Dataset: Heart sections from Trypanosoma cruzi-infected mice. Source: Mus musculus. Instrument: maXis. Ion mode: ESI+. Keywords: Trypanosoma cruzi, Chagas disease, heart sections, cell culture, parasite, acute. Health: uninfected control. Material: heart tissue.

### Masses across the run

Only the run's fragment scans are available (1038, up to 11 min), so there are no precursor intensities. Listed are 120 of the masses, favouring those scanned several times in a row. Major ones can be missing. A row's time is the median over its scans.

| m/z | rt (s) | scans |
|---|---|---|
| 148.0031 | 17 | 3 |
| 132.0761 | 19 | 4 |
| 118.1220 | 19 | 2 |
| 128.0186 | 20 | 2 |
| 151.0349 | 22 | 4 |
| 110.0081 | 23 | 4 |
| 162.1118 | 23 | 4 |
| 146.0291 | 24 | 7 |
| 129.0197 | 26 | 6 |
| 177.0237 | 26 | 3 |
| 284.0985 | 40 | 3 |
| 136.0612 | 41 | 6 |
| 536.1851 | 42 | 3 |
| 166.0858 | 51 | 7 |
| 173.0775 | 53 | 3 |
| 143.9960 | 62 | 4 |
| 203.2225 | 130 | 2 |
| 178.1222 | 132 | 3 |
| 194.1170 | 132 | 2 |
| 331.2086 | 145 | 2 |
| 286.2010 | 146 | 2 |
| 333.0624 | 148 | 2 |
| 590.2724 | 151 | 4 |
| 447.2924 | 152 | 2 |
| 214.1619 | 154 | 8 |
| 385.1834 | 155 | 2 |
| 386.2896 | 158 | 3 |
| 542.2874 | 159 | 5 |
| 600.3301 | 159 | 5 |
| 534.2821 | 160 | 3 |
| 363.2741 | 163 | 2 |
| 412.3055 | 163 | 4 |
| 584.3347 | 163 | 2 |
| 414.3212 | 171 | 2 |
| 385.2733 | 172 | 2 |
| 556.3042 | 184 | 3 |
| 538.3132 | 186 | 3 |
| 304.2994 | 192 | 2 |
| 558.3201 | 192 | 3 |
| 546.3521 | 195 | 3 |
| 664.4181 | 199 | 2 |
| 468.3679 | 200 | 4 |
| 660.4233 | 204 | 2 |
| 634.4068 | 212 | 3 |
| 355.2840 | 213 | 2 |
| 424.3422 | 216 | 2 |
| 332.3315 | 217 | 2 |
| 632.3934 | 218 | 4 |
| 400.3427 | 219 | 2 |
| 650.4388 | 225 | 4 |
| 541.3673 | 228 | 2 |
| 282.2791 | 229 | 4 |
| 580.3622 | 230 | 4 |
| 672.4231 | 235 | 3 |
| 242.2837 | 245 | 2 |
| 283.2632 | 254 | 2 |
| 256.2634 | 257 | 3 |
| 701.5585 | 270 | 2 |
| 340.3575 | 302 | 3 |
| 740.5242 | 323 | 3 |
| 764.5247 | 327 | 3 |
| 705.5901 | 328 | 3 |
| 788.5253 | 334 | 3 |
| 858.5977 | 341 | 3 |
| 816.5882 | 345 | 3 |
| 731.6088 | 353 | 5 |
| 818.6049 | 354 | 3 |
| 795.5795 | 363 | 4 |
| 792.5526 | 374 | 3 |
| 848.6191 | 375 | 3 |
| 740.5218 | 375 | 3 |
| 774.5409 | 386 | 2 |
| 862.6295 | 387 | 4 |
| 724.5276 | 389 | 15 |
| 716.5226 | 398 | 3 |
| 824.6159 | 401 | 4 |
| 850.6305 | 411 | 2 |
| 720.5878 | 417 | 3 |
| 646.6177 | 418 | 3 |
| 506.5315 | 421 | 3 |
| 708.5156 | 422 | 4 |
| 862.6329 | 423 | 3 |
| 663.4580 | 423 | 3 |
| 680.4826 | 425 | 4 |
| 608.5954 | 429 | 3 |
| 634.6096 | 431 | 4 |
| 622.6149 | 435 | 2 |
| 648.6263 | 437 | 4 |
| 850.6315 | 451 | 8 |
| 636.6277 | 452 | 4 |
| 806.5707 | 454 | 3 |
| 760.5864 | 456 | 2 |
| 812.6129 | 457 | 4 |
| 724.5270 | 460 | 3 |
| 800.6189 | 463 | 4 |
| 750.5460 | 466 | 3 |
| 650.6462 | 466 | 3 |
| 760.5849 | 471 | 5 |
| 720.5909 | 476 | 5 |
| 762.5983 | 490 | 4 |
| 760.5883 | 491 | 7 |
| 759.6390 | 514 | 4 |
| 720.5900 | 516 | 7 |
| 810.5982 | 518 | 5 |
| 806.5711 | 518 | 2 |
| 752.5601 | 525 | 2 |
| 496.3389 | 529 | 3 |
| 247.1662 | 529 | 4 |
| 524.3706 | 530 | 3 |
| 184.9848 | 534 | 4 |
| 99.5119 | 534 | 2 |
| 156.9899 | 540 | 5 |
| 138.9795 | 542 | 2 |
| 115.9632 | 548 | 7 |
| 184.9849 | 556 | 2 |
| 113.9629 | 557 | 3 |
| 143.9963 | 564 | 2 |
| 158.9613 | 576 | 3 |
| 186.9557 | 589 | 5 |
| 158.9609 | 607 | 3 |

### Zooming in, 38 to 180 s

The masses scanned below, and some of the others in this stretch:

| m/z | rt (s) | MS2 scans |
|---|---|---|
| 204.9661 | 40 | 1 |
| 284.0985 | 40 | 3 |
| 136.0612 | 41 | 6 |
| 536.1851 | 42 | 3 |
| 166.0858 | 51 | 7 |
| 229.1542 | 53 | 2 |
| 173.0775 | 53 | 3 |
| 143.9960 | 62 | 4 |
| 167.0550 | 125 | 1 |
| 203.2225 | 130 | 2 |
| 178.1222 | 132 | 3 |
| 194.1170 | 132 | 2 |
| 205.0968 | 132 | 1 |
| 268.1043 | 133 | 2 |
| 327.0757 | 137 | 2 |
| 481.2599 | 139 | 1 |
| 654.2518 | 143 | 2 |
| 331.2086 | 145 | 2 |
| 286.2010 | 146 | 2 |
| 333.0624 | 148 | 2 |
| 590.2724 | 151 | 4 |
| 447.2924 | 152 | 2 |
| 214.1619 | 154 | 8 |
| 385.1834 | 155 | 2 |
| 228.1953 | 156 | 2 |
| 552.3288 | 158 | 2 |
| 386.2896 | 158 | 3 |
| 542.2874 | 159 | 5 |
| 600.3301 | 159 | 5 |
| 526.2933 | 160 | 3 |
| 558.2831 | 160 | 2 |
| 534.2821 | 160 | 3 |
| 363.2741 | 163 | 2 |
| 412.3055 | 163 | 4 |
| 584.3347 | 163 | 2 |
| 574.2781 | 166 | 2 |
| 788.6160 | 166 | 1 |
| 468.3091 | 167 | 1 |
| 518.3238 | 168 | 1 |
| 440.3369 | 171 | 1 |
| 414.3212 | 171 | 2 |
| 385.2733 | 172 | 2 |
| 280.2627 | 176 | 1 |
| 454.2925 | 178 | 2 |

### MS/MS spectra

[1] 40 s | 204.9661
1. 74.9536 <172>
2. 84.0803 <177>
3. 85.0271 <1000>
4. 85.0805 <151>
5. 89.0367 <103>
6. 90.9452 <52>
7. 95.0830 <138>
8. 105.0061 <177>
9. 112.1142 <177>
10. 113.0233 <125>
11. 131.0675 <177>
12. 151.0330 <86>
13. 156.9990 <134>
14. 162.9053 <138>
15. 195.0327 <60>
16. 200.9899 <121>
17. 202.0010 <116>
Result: No formula scored well. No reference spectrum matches.

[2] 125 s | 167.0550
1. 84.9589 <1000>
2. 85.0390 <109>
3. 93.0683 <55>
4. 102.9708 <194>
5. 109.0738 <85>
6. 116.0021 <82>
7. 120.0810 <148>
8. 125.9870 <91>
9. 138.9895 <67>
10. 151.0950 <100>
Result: Small ions: 85.0390 C3H5N2O+. No formula scored well. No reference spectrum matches.

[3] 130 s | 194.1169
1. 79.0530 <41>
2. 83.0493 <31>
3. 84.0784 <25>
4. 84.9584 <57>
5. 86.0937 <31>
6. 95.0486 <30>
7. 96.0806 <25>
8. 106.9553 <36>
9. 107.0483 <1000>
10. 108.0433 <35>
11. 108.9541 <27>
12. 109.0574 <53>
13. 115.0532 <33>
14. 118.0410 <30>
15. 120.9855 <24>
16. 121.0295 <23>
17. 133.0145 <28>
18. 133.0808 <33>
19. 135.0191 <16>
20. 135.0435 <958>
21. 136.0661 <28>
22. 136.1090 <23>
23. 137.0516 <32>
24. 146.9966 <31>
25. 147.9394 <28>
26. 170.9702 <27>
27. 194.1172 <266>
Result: The ion is C11H16NO2+. Estimated probability 0.99.
Peak assignments:
79.0530: C6H7+
107.0483: C7H7O+ (loss of C4H9NO)
135.0435: C8H7O2+ (loss of C3H9N)
194.1172: C11H16NO2+ (precursor)

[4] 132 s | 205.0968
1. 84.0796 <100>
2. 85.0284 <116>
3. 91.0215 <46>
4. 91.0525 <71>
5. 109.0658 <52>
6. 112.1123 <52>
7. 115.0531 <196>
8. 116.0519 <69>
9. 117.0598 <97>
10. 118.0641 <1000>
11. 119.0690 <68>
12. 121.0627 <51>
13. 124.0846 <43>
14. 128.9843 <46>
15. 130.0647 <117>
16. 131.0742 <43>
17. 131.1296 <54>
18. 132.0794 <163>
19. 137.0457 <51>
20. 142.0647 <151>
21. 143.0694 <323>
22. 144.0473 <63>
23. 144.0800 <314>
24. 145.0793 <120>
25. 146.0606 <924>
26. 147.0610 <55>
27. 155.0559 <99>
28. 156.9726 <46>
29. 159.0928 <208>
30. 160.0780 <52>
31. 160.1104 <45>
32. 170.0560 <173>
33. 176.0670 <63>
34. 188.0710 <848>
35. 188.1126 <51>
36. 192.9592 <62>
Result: [M+H]+ of C11H12N2O2. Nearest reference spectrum Tryptophan, NC(Cc1c[nH]c2ccccc12)C(=O)O; the fit is partial, so an isomer is as likely. Compound class: Organoheterocyclic compounds > Indoles and derivatives.
Peak assignments:
91.0525: C7H7+
115.0531: C9H7+ (loss of C2H6N2O2)
118.0641: C8H8N+ (loss of C3H5NO2)
130.0647: C9H8N+ (loss of C2H5NO2)
132.0794: C9H10N+ (loss of C2H3NO2)
142.0647: C10H8N+ (loss of CH5NO2)
144.0800: C10H10N+ (loss of CH3NO2)
146.0606: C9H8NO+ (loss of C2H5NO)
188.0710: C11H10NO2+ (loss of NH3)

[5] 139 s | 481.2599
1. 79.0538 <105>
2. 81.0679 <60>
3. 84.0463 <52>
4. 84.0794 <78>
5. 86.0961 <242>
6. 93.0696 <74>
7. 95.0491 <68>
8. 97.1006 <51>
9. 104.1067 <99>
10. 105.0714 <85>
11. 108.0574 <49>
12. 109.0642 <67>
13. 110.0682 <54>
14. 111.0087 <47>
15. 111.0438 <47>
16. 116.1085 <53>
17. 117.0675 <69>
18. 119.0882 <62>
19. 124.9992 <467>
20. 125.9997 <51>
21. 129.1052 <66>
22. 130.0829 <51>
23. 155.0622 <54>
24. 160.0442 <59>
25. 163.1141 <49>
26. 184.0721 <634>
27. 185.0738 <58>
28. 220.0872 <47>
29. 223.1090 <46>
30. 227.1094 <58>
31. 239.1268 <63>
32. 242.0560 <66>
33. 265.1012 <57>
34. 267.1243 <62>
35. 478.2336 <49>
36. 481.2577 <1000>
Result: Small ions: 104.1067 C5H14NO+, 97.1006 C7H13+, 93.0696 C7H9+, 86.0961 C5H12N+, 84.0794 C5H10N+, 79.0538 C6H7+. No formula scored well. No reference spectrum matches.

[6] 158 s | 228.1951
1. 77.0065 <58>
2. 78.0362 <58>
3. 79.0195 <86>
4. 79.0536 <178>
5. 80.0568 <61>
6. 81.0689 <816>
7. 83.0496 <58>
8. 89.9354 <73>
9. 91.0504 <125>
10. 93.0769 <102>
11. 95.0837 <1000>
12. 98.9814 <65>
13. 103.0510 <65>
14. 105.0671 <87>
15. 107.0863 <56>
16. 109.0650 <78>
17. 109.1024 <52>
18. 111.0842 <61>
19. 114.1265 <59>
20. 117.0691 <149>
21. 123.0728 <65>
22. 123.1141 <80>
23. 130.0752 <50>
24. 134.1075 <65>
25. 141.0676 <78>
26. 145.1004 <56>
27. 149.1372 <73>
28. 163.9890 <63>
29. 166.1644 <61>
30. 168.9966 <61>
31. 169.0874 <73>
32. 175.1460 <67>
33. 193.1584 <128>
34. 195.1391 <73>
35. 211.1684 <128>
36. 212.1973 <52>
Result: The ion is C13H26NO2+. Estimated probability 0.98.
Peak assignments:
79.0536: C6H7+
81.0689: C6H9+
83.0496: C5H7O+
95.0837: C7H11+
107.0863: C8H11+
109.0650: C7H9O+
114.1265: C7H16N+
117.0691: C9H9+
175.1460: C13H19+ (loss of 2 H2O + NH3)
193.1584: C13H21O+ (loss of H2O + NH3)
211.1684: C13H23O2+ (loss of NH3)

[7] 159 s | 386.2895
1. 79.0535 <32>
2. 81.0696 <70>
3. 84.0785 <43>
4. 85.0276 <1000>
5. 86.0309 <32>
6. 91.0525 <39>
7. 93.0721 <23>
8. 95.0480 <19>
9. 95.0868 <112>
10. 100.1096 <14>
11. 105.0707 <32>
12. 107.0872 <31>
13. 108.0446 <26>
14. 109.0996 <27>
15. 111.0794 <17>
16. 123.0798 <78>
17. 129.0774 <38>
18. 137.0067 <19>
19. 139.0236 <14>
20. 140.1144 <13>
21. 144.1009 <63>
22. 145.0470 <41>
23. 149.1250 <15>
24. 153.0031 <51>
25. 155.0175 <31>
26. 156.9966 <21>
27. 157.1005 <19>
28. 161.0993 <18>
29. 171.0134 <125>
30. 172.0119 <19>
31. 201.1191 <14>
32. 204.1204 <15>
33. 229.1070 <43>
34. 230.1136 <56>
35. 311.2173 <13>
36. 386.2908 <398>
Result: Level 3: CAR 14:1;O | C21H39NO5 | [M+H]+.
Peak assignments:
81.0696: C6H9+
85.0276: C4H5O2+
123.0798: C8H11O+
144.1009: C7H14NO2+
229.1070: C11H17O5+
386.2908: C21H40NO5+ (precursor)

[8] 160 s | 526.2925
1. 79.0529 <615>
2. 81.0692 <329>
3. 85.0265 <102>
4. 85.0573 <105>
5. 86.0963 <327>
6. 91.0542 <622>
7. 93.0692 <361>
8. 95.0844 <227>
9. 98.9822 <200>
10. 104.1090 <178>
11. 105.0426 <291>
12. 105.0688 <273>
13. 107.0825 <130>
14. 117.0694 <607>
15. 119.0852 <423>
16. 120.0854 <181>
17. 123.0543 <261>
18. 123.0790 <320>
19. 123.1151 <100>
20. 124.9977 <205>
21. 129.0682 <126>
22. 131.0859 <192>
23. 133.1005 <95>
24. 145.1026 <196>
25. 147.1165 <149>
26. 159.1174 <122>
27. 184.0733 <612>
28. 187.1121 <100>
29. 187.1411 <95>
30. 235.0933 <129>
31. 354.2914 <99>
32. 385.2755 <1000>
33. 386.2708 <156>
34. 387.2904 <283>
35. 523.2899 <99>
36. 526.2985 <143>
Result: The ion is C27H45NO7P+. Estimated probability 0.99. Class: Glycerophospholipids.
Peak assignments:
79.0529: C6H7+
81.0692: C6H9+
85.0265: C4H5O2+
86.0963: C5H12N+
91.0542: C7H7+
93.0692: C7H9+
95.0844: C7H11+
98.9822: H4O4P+
105.0688: C8H9+
117.0694: C9H9+
119.0852: C9H11+
123.0790: C8H11O+
123.1151: C9H15+
129.0682: C10H9+
131.0859: C10H11+
133.1005: C10H13+
147.1165: C11H15+
159.1174: C12H15+
187.1121: C13H15O+
235.0933: C13H15O4+
387.2904: C25H39O3+

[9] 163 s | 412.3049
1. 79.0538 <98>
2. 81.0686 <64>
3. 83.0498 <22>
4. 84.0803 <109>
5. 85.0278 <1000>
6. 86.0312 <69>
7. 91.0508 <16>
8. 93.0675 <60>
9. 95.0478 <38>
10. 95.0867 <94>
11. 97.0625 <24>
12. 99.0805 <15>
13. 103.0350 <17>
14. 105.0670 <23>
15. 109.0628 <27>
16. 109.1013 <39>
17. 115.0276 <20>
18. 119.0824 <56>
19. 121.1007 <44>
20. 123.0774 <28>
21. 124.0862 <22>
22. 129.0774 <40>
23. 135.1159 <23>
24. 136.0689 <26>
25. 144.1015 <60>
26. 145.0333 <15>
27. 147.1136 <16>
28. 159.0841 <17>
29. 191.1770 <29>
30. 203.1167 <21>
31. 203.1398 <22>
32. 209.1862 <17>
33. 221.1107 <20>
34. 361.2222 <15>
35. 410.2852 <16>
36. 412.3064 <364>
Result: Fragments are those of a acylcarnitine. Mass fits CAR 16:2;O, C23H41NO5, as [M+H]+.
Peak assignments:
79.0538: C6H7+
81.0686: C6H9+
84.0803: C5H10N+
85.0278: C4H5O2+
121.1007: C9H13+
144.1015: C7H14NO2+
412.3064: C23H42NO5+ (precursor)

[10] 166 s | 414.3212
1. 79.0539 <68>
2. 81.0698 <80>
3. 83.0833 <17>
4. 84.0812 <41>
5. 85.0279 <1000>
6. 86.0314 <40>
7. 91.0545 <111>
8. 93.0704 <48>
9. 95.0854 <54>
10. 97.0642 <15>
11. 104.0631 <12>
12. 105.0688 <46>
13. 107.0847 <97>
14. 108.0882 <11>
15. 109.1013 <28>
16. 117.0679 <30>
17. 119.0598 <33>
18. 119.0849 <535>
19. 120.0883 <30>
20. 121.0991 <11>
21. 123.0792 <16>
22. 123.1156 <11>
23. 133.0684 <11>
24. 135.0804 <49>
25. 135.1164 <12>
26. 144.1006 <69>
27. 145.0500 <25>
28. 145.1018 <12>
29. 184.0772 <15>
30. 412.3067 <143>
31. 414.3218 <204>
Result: CAR 16:1;O, C23H43NO5, [M+H]+; acylcarnitine by its class-specific fragments. Only the carbons, unsaturation and extra oxygens of the chain are known.
Peak assignments:
79.0539: C6H7+
81.0698: C6H9+
84.0812: C5H10N+
85.0279: C4H5O2+
91.0545: C7H7+
93.0704: C7H9+
95.0854: C7H11+
105.0688: C8H9+
107.0847: C8H11+
119.0849: C9H11+
135.0804: C9H11O+
144.1006: C7H14NO2+
414.3218: C23H44NO5+ (precursor)

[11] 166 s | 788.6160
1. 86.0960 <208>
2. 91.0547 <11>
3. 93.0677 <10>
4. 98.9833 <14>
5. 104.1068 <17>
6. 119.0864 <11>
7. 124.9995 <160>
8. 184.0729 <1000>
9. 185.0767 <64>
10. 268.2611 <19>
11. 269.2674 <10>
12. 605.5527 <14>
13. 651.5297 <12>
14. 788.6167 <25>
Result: phosphatidylcholine; PC 36:1; C44H86NO8P; [M+H]+. Only the total of carbons and double bonds is known.
Peak assignments:
86.0960: C5H12N+
788.6167: C44H87NO8P+ (precursor)

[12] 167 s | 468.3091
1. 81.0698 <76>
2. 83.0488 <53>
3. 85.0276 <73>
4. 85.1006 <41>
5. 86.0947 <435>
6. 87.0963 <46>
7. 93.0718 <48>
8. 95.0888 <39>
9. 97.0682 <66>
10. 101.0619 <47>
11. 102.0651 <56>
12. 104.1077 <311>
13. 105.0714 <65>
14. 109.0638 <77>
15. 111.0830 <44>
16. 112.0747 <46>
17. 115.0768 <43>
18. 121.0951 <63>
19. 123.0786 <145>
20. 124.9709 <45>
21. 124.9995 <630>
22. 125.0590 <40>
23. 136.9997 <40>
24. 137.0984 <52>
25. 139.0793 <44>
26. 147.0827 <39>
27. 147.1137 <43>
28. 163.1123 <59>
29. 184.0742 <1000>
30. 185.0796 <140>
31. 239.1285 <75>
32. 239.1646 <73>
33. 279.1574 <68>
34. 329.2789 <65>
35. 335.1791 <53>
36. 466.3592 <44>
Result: Fragments are those of a lysophosphatidylcholine. Mass fits LPC 14:0, C22H46NO7P, as [M+H]+.
Peak assignments:
81.0698: C6H9+
83.0488: C5H7O+
85.0276: C4H5O2+
85.1006: C6H13+
86.0947: C5H12N+
104.1077: C5H14NO+
109.0638: C7H9O+
112.0747: C6H10NO+
123.0786: C8H11O+
125.0590: C7H9O2+
136.9997: C3H6O4P+
163.1123: C11H15O+
239.1646: C14H23O3+

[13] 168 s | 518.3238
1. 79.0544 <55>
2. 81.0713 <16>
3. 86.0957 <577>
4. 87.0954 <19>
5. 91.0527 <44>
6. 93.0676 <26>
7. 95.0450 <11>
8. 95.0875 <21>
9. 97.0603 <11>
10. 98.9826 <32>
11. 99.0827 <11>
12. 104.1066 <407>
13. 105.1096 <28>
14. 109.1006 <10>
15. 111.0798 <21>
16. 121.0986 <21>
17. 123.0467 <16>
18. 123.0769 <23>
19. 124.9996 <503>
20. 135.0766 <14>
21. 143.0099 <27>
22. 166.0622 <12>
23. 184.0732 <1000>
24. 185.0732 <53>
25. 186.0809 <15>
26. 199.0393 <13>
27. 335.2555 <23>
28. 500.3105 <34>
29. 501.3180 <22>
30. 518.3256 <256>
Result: lysophosphatidylcholine; LPC 18:3; C26H48NO7P; [M+H]+.
Peak assignments:
79.0544: C6H7+
86.0957: C5H12N+
91.0527: C7H7+
104.1066: C5H14NO+
518.3256: C26H49NO7P+ (precursor)

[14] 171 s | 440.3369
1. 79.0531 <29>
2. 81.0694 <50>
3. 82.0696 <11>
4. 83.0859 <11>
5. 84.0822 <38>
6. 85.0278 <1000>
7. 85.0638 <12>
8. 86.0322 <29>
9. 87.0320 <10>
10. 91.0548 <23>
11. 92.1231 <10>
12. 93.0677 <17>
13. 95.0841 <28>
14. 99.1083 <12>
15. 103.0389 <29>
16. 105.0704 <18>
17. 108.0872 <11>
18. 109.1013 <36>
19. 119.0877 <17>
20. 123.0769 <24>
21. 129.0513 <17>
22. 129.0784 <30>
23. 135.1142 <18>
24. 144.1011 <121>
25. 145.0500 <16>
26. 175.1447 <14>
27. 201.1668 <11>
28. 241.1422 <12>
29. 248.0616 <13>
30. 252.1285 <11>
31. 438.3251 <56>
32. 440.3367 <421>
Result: Lipid: CAR 18:2;O (C25H45NO5, [M+H]+).
Peak assignments:
81.0694: C6H9+
85.0278: C4H5O2+
144.1011: C7H14NO2+
440.3367: C25H46NO5+ (precursor)

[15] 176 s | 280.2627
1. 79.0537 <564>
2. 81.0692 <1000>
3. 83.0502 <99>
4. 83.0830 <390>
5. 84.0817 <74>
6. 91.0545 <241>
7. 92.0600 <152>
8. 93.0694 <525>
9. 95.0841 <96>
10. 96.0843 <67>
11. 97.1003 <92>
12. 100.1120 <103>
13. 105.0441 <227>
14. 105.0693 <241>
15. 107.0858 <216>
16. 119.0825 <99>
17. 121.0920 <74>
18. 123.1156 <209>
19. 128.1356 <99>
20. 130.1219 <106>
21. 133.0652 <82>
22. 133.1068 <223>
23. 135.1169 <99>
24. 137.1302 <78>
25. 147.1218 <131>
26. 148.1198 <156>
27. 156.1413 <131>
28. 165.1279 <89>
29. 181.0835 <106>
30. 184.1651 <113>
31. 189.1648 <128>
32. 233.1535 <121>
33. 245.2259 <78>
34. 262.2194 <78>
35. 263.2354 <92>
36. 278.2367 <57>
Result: The ion is C18H34NO+. Estimated probability 0.99.
Peak assignments:
79.0537: C6H7+
81.0692: C6H9+
83.0502: C5H7O+
84.0817: C5H10N+
91.0545: C7H7+
93.0694: C7H9+
95.0841: C7H11+
97.1003: C7H13+
100.1120: C6H14N+
105.0693: C8H9+
107.0858: C8H11+
123.1156: C9H15+
130.1219: C7H16NO+
135.1169: C10H15+
137.1302: C10H17+
165.1279: C11H17O+
245.2259: C18H29+ (loss of H2O + NH3)
263.2354: C18H31O+ (loss of NH3)

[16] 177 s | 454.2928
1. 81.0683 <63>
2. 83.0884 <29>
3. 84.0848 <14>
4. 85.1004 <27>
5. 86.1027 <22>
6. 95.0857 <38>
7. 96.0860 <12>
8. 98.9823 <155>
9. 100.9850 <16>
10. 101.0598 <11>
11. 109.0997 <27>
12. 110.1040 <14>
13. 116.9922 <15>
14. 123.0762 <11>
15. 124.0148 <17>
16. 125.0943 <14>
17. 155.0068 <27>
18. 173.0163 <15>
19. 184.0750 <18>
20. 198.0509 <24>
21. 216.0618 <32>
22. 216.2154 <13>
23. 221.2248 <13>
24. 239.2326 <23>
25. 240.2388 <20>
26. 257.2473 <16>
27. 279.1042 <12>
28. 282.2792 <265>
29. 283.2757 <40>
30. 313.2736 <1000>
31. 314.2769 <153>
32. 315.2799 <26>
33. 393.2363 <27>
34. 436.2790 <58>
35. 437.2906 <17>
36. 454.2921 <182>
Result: Lipid: LPE 16:0 (C21H44NO7P, [M+H]+).
Peak assignments:
81.0683: C6H9+
98.9823: H4O4P+
282.2792: C18H36NO+
313.2736: C19H37O3+
436.2790: C21H43NO6P+ (loss of H2O)
454.2921: C21H45NO7P+ (precursor)

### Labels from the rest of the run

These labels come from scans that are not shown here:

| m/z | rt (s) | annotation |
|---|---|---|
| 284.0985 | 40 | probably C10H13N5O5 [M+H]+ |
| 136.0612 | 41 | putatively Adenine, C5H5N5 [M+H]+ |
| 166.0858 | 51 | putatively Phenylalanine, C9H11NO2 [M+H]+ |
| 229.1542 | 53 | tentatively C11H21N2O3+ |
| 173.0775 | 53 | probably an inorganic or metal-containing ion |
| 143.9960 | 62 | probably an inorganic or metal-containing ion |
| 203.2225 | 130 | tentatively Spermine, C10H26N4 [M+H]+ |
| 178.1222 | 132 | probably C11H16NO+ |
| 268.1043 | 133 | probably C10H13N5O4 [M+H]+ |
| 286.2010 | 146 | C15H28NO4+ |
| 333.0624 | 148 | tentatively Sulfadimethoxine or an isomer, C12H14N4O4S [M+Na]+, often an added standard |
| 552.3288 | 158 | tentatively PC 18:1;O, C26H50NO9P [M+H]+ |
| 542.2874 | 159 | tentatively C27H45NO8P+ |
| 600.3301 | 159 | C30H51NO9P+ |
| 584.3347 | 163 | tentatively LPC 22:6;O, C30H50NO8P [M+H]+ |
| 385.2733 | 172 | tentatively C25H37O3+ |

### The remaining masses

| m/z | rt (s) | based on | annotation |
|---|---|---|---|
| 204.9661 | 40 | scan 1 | unassigned |
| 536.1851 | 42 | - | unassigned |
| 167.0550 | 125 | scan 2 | unassigned |
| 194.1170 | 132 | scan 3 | C11H16NO2+ |
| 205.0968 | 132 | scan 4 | tentatively Tryptophan or an isomer, C11H12N2O2 [M+H]+ |
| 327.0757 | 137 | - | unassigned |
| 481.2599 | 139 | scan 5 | unassigned |
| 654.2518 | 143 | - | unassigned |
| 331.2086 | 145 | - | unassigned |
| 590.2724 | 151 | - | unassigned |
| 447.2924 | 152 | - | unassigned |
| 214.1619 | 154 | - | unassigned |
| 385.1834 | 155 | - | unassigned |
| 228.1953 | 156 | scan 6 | C13H26NO2+ |
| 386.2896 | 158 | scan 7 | CAR 14:1;O, C21H39NO5 [M+H]+ |
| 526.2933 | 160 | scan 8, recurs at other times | C27H45NO7P+ (perhaps background, or a peak's tail) |
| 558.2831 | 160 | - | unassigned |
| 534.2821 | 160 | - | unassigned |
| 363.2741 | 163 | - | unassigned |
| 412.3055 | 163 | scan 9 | CAR 16:2;O, C23H41NO5 [M+H]+ |
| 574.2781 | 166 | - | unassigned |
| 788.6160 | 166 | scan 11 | PC 36:1, C44H86NO8P [M+H]+ |
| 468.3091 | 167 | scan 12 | LPC 14:0, C22H46NO7P [M+H]+ |
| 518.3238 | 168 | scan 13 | LPC 18:3, C26H48NO7P [M+H]+ |
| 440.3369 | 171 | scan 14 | CAR 18:2;O, C25H45NO5 [M+H]+ |
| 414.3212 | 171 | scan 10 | CAR 16:1;O, C23H43NO5 [M+H]+ |
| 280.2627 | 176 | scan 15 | C18H34NO+ |
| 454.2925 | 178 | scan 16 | LPE 16:0, C21H44NO7P [M+H]+ |